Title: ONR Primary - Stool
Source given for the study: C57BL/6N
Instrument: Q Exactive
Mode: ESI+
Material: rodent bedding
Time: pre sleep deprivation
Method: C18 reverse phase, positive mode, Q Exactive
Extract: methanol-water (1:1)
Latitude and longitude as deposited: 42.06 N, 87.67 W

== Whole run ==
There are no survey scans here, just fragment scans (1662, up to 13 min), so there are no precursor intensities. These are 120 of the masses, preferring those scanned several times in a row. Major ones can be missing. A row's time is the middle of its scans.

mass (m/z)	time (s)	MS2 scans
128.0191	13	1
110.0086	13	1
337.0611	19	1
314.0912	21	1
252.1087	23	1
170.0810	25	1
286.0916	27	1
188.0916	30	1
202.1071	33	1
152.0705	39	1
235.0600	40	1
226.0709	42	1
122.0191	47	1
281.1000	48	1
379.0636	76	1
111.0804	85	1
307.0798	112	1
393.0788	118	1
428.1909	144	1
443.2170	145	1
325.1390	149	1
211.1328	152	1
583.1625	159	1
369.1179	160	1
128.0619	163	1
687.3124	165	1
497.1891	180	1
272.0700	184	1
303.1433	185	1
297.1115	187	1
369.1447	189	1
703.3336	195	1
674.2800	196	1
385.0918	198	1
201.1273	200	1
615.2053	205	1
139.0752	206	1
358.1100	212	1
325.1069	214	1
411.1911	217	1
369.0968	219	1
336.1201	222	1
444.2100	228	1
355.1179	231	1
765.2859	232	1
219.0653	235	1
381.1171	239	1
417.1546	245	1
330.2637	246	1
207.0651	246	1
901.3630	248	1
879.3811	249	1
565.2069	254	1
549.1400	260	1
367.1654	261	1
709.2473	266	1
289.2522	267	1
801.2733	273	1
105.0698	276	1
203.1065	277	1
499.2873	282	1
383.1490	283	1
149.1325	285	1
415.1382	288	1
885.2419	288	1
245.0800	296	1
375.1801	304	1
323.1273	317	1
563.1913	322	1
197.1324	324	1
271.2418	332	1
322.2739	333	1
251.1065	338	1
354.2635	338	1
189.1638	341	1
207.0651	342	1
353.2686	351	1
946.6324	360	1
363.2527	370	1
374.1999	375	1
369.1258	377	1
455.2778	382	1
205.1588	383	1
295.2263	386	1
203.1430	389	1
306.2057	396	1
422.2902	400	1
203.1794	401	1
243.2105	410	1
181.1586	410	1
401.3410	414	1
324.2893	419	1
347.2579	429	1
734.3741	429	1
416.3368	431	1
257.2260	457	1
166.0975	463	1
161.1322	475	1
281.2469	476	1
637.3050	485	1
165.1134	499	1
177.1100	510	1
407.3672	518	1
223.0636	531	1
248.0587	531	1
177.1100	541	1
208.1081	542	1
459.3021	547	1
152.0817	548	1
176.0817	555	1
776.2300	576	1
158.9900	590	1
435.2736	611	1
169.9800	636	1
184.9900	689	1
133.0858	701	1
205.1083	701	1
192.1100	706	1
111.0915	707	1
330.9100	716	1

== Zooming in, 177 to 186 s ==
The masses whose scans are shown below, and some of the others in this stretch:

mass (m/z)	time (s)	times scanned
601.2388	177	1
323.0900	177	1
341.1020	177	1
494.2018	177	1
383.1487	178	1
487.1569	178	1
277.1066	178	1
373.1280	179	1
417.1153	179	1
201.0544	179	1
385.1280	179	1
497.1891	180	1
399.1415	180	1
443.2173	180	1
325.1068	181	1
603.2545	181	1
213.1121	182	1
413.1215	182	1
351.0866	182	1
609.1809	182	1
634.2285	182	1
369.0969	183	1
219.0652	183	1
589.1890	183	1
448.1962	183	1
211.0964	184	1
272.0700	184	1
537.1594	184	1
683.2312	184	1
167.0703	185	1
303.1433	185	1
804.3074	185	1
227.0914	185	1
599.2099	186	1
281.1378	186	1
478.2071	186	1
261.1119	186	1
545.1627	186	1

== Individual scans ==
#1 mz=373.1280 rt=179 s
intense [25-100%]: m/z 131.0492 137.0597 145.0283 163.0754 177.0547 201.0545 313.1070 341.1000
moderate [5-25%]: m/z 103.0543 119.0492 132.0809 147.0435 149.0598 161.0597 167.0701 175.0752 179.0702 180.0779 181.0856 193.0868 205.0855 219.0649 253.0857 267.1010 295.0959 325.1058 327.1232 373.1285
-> The ion is C20H21O7+.
Fragment ions:
- 373.1285 precursor
- 327.1232 C19H19O5+
- 325.1058 C19H17O5+
- 313.1070 C18H17O5+
- 295.0959 C18H15O4+
- 267.1010 C17H15O3+
- 253.0857 C16H13O3+
- 219.0649 C12H11O4+
- 205.0855 C12H13O3+
- 201.0545 C12H9O3+
- 193.0868 C11H13O3+
- 181.0856 C10H13O3+
- 180.0779 C10H12O3+•
- 179.0702 C10H11O3+
- 177.0547 C10H9O3+
- 175.0752 C11H11O2+
- 167.0701 C9H11O3+
- 163.0754 C10H11O2+
- 161.0597 C10H9O2+
- 149.0598 C9H9O2+
- 147.0435 C9H7O2+
- 145.0283 C9H5O2+
- 137.0597 C8H9O2+
- 131.0492 C9H7O+
- 119.0492 C8H7O+
- 103.0543 C8H7+

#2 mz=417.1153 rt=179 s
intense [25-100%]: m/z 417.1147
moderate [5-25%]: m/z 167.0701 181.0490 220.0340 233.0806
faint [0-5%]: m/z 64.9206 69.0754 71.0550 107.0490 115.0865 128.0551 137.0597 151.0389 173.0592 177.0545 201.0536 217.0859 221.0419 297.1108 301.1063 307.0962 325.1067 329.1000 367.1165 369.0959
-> [M+Na]+ of C19H22O9; a weak lead is COc1cc(C(O)C(CO)Oc2c(OC)cc(C(=O)O)cc2OC)ccc1O or something close to it.
Ranked candidates for C19H22O9 [M+Na]+:
- 0.41 COc1cc(C(O)C(CO)Oc2c(OC)cc(C(=O)O)cc2OC)ccc1O
- 0.06 COc1cc(C(O)COc2c(OC)cc(C(=O)O)cc2OC)cc(OC)c1O
- 0.53 something else
Fragment ions:
- 417.1147 precursor
- 329.1000 C16H18NaO6+
- 325.1067 C19H17O5+
- 301.1063 C17H17O5+
- 233.0806 C13H13O4+
- 221.0419 C9H10NaO5+
- 220.0340 C9H9NaO5+•
- 217.0859 C13H13O3+
- 181.0490 C9H9O4+
- 177.0545 C10H9O3+
- 173.0592 C11H9O2+
- 167.0701 C9H11O3+
- 151.0389 C8H7O3+
- 137.0597 C8H9O2+
- 107.0490 C7H7O+

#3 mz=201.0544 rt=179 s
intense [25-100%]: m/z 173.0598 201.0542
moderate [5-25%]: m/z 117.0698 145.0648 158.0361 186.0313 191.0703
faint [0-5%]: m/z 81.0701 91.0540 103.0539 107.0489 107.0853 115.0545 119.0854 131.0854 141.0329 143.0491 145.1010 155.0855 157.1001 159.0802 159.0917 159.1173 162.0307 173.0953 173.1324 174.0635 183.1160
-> The ion is C12H9O3+.
Fragment ions:
- 201.0542 precursor
- 186.0313 C11H6O3+•
- 173.0598 C11H9O2+
- 158.0361 C10H6O2+•
- 145.0648 C10H9O+
- 143.0491 C10H7O+
- 117.0698 C9H9+
- 115.0545 C9H7+

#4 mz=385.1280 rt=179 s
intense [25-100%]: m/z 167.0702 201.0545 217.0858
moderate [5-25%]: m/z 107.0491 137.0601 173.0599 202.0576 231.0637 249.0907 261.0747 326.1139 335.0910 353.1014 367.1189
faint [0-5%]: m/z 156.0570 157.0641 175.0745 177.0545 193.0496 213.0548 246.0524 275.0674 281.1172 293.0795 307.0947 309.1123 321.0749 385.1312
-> Likely formula C21H20O7 ([M+H]+, ion C21H21O7+).
Fragment ions:
- 385.1312 precursor
- 353.1014 C20H17O6+
- 335.0910 C20H15O5+
- 261.0747 C14H13O5+
- 249.0907 C17H13O2+
- 217.0858 C13H13O3+
- 201.0545 C12H9O3+
- 173.0599 C11H9O2+
- 167.0702 C9H11O3+
- 137.0601 C8H9O2+
- 107.0491 C7H7O+

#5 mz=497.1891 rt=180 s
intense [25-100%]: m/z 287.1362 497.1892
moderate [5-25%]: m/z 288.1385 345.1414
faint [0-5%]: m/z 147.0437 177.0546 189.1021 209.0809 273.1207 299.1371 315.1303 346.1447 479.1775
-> Formula candidates: C24H30N2NaO8+, score 0.31; C24H28F3N2O6+, score 0.24. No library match.

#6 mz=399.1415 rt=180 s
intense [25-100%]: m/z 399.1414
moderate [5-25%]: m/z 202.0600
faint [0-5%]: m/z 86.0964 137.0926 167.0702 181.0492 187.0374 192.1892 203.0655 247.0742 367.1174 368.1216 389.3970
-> Likely formula C20H24O7 ([M+Na]+, ion C20H24NaO7+).
Ranked candidates for C20H24O7 [M+Na]+:
- 0.20 COc1cc(C(O)C(CO)Oc2ccc(C=CCO)cc2OC)ccc1O
- 0.80 something else
Fragment ions:
- 399.1414 precursor
- 202.0600 C10H11NaO3+•
- 187.0374 C9H8NaO3+
- 181.0492 C9H9O4+
- 167.0702 C9H11O3+

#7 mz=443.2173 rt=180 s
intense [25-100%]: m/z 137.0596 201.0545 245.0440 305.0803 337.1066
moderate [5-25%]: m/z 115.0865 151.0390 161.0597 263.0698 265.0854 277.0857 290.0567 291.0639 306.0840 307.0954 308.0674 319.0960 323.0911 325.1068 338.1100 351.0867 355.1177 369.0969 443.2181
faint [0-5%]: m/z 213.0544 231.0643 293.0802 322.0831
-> Best ion formula, uncertain: C24H31N2O6+. Much of the strong signal is not assigned to this ion.

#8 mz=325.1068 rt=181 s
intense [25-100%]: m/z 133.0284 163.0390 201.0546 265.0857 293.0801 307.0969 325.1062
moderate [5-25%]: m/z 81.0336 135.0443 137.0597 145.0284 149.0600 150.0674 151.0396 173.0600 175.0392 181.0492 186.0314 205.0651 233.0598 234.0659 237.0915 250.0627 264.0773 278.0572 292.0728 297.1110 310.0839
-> The ion is C19H17O5+.
Fragment ions:
- 325.1062 precursor
- 307.0969 C19H15O4+
- 293.0801 C18H13O4+
- 292.0728 C18H12O4+•
- 265.0857 C17H13O3+
- 250.0627 C16H10O3+•
- 237.0915 C16H13O2+
- 233.0598 C16H9O2+
- 205.0651 C15H9O+
- 201.0546 C12H9O3+
- 181.0492 C9H9O4+
- 175.0392 C10H7O3+
- 173.0600 C11H9O2+
- 163.0390 C9H7O3+
- 151.0396 C8H7O3+
- 149.0600 C9H9O2+
- 145.0284 C9H5O2+
- 137.0597 C8H9O2+
- 135.0443 C8H7O2+
- 133.0284 C8H5O2+
- 81.0336 C5H5O+

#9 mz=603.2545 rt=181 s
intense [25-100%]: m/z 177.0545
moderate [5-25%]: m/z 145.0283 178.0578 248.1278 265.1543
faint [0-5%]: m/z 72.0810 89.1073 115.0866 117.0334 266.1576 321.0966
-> The ion is C30H39N2O11+.
Fragment ions:
- 265.1543 C14H21N2O3+
- 248.1278 C14H18NO3+
- 177.0545 C10H9O3+
- 145.0283 C9H5O2+

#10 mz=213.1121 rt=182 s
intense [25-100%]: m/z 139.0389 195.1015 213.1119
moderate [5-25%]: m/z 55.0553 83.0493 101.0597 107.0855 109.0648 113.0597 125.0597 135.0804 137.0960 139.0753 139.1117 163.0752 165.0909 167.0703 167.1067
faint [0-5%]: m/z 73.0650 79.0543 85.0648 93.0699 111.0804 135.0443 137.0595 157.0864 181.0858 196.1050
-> Likely formula C11H16O4 ([M+H]+, ion C11H17O4+).
Fragment ions:
- 213.1119 precursor
- 195.1015 C11H15O3+
- 181.0858 C10H13O3+
- 167.1067 C10H15O2+
- 167.0703 C9H11O3+
- 165.0909 C10H13O2+
- 163.0752 C10H11O2+
- 157.0864 C8H13O3+
- 139.1117 C9H15O+
- 139.0753 C8H11O2+
- 139.0389 C7H7O3+
- 137.0960 C9H13O+
- 137.0595 C8H9O2+
- 135.0804 C9H11O+
- 135.0443 C8H7O2+
- 125.0597 C7H9O2+
- 113.0597 C6H9O2+
- 111.0804 C7H11O+
- 109.0648 C7H9O+
- 107.0855 C8H11+
- 101.0597 C5H9O2+
- 83.0493 C5H7O+
- 79.0543 C6H7+
- 73.0650 C4H9O+

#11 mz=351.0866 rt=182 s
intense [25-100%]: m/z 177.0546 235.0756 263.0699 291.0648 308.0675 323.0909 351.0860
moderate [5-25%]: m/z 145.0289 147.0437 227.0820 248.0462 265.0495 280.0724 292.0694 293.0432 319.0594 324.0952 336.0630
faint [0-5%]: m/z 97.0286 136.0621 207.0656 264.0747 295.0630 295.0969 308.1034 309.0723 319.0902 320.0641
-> The ion is C20H15O6+.
Fragment ions:
- 351.0860 precursor
- 323.0909 C19H15O5+
- 319.0594 C19H11O5+
- 308.0675 C18H12O5+•
- 291.0648 C18H11O4+
- 280.0724 C17H12O4+•
- 265.0495 C16H9O4+
- 263.0699 C17H11O3+
- 235.0756 C16H11O2+
- 177.0546 C10H9O3+
- 147.0437 C9H7O2+
- 145.0289 C9H5O2+

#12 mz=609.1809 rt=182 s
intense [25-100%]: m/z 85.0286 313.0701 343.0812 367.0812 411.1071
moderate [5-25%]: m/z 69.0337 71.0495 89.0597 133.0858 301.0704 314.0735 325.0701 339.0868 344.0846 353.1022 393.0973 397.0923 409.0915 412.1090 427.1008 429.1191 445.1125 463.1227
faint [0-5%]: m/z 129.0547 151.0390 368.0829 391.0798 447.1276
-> [M+H]+ of C28H32O15; a weak lead is COc1cc2oc(-c3ccc(O)c(O)c3)cc(=O)c2c(O)c1C1OC(CO)C(O)C(O)C1OC1OC(C)C(O)C(O)C1O or something close to it. Class: Flavonoids.
Fragment ions:
- 463.1227 C22H23O11+
- 447.1276 C22H23O10+
- 445.1125 C22H21O10+
- 429.1191 C22H21O9+
- 427.1008 C22H19O9+
- 411.1071 C22H19O8+
- 397.0923 C21H17O8+
- 367.0812 C20H15O7+
- 353.1022 C20H17O6+
- 343.0812 C18H15O7+
- 339.0868 C19H15O6+
- 325.0701 C18H13O6+
- 313.0701 C17H13O6+
- 301.0704 C16H13O6+
- 151.0390 C8H7O3+
- 133.0858 C6H13O3+
- 129.0547 C6H9O3+
- 89.0597 C4H9O2+
- 85.0286 C4H5O2+
- 71.0495 C4H7O+
- 69.0337 C4H5O+

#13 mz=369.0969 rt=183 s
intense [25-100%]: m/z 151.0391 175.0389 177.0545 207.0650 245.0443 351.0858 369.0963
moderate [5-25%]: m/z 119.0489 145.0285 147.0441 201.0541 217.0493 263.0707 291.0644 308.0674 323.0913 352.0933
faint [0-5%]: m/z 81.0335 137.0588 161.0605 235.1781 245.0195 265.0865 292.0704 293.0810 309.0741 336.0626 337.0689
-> The ion is C20H17O7+.
Fragment ions:
- 369.0963 precursor
- 351.0858 C20H15O6+
- 323.0913 C19H15O5+
- 308.0674 C18H12O5+•
- 293.0810 C18H13O4+
- 291.0644 C18H11O4+
- 265.0865 C17H13O3+
- 263.0707 C17H11O3+
- 245.0443 C13H9O5+
- 217.0493 C12H9O4+
- 207.0650 C11H11O4+
- 201.0541 C12H9O3+
- 177.0545 C10H9O3+
- 175.0389 C10H7O3+
- 151.0391 C8H7O3+
- 147.0441 C9H7O2+
- 145.0285 C9H5O2+
- 137.0588 C8H9O2+
- 119.0489 C8H7O+
- 81.0335 C5H5O+

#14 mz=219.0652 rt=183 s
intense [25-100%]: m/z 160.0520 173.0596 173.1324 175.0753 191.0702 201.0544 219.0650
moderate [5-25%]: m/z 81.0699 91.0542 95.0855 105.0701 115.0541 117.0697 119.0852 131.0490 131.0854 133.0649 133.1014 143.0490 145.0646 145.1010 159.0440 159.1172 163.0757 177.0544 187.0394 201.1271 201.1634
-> The ion is C12H11O4+.
Fragment ions:
- 219.0650 precursor
- 201.0544 C12H9O3+
- 191.0702 C11H11O3+
- 187.0394 C11H7O3+
- 177.0544 C10H9O3+
- 175.0753 C11H11O2+
- 173.0596 C11H9O2+
- 163.0757 C10H11O2+
- 160.0520 C10H8O2+•
- 159.0440 C10H7O2+
- 145.0646 C10H9O+
- 143.0490 C10H7O+
- 133.0649 C9H9O+
- 131.0854 C10H11+
- 131.0490 C9H7O+
- 119.0852 C9H11+
- 117.0697 C9H9+
- 115.0541 C9H7+
- 105.0701 C8H9+
- 91.0542 C7H7+

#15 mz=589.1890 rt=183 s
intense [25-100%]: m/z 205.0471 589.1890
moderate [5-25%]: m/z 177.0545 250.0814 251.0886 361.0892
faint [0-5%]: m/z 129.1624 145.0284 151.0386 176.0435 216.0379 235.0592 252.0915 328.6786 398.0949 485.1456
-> Likely formula C27H34O13 ([M+Na]+, ion C27H34NaO13+).
Ranked candidates for C27H34O13 [M+Na]+:
- 0.14 COc1cc(C=CC(=O)OCC2OC(Oc3c(OC)cc(CC(O)CO)cc3OC)C(O)C(O)C2O)ccc1O (in silico)
- 0.86 something else
Fragment ions:
- 589.1890 precursor
- 361.0892 C16H18NaO8+
- 251.0886 C11H16NaO5+
- 250.0814 C11H15NaO5+•
- 205.0471 C9H10NaO4+
- 177.0545 C10H9O3+
- 151.0386 C8H7O3+
- 145.0284 C9H5O2+

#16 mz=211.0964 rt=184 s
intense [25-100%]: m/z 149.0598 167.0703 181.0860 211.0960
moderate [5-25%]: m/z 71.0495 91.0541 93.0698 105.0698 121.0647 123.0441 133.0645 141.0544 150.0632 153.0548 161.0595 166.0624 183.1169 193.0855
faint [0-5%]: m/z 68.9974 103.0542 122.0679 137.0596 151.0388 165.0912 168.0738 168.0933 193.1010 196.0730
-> The ion is C11H15O4+. This scan alone may not settle the call.
Fragment ions:
- 211.0960 precursor
- 193.0855 C11H13O3+
- 181.0860 C10H13O3+
- 167.0703 C9H11O3+
- 161.0595 C10H9O2+
- 153.0548 C8H9O3+
- 149.0598 C9H9O2+
- 141.0544 C7H9O3+
- 133.0645 C9H9O+
- 123.0441 C7H7O2+
- 121.0647 C8H9O+
- 105.0698 C8H9+
- 93.0698 C7H9+
- 91.0541 C7H7+
- 71.0495 C4H7O+

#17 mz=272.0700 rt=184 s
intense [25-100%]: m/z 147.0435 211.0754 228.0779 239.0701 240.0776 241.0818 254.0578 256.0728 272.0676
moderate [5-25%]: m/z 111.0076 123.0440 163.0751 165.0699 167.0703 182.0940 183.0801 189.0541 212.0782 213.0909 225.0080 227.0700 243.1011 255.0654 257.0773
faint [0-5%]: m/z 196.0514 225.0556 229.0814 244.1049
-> Fragments with one fitting formula: 123.0440 C7H7O2+, 111.0076 C5H3O3+. No formula scored well. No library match.

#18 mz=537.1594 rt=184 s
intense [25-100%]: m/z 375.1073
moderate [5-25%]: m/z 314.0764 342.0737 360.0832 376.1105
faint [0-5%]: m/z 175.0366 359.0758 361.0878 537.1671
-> Likely formula C25H28O13 ([M+H]+, ion C25H29O13+).
Fragment ions:
- 375.1073 C19H19O8+
- 360.0832 C18H16O8+•
- 342.0737 C18H14O7+•

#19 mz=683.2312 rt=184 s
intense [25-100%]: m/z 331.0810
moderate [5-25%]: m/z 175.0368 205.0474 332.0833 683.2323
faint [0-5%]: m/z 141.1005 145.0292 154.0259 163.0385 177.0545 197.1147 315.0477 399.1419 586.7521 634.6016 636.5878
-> Formula candidates: C33H40NaO14+, score 0.39. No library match.

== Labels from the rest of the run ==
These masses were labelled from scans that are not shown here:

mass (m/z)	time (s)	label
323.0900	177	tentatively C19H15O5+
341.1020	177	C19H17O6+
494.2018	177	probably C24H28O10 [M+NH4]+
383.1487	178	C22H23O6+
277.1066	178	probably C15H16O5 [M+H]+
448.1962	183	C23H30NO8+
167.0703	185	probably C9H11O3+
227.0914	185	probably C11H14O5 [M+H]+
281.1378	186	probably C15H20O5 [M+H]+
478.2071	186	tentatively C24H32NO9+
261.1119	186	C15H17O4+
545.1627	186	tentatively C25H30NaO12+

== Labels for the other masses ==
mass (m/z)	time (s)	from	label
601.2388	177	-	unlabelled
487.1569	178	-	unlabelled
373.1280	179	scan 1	C20H21O7+
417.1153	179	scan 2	tentatively COc1cc(C(O)C(CO)Oc2c(OC)cc(C(=O)O)cc2OC)ccc1O or an isomer, C19H22O9 [M+Na]+
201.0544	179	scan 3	C12H9O3+
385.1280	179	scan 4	probably C21H20O7 [M+H]+
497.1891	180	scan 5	unlabelled
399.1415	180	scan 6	probably C20H24O7 [M+Na]+
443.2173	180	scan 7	tentatively C24H31N2O6+ (the spectrum may be mixed)
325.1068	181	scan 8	C19H17O5+
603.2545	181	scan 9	C30H39N2O11+
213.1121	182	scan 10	probably C11H16O4 [M+H]+
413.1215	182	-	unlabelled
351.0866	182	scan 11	C20H15O6+
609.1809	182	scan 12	tentatively COc1cc2oc(-c3ccc(O)c(O)c3)cc(=O)c2c(O)c1C1OC(CO)C(O)C(O)C1OC1OC(C)C(O)C(O)C1O or an isomer, C28H32O15 [M+H]+
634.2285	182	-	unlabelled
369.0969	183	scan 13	C20H17O7+
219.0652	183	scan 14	C12H11O4+
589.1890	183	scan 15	probably C27H34O13 [M+Na]+
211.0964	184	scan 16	probably C11H15O4+
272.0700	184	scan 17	unlabelled
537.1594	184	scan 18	probably C25H28O13 [M+H]+
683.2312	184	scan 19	unlabelled
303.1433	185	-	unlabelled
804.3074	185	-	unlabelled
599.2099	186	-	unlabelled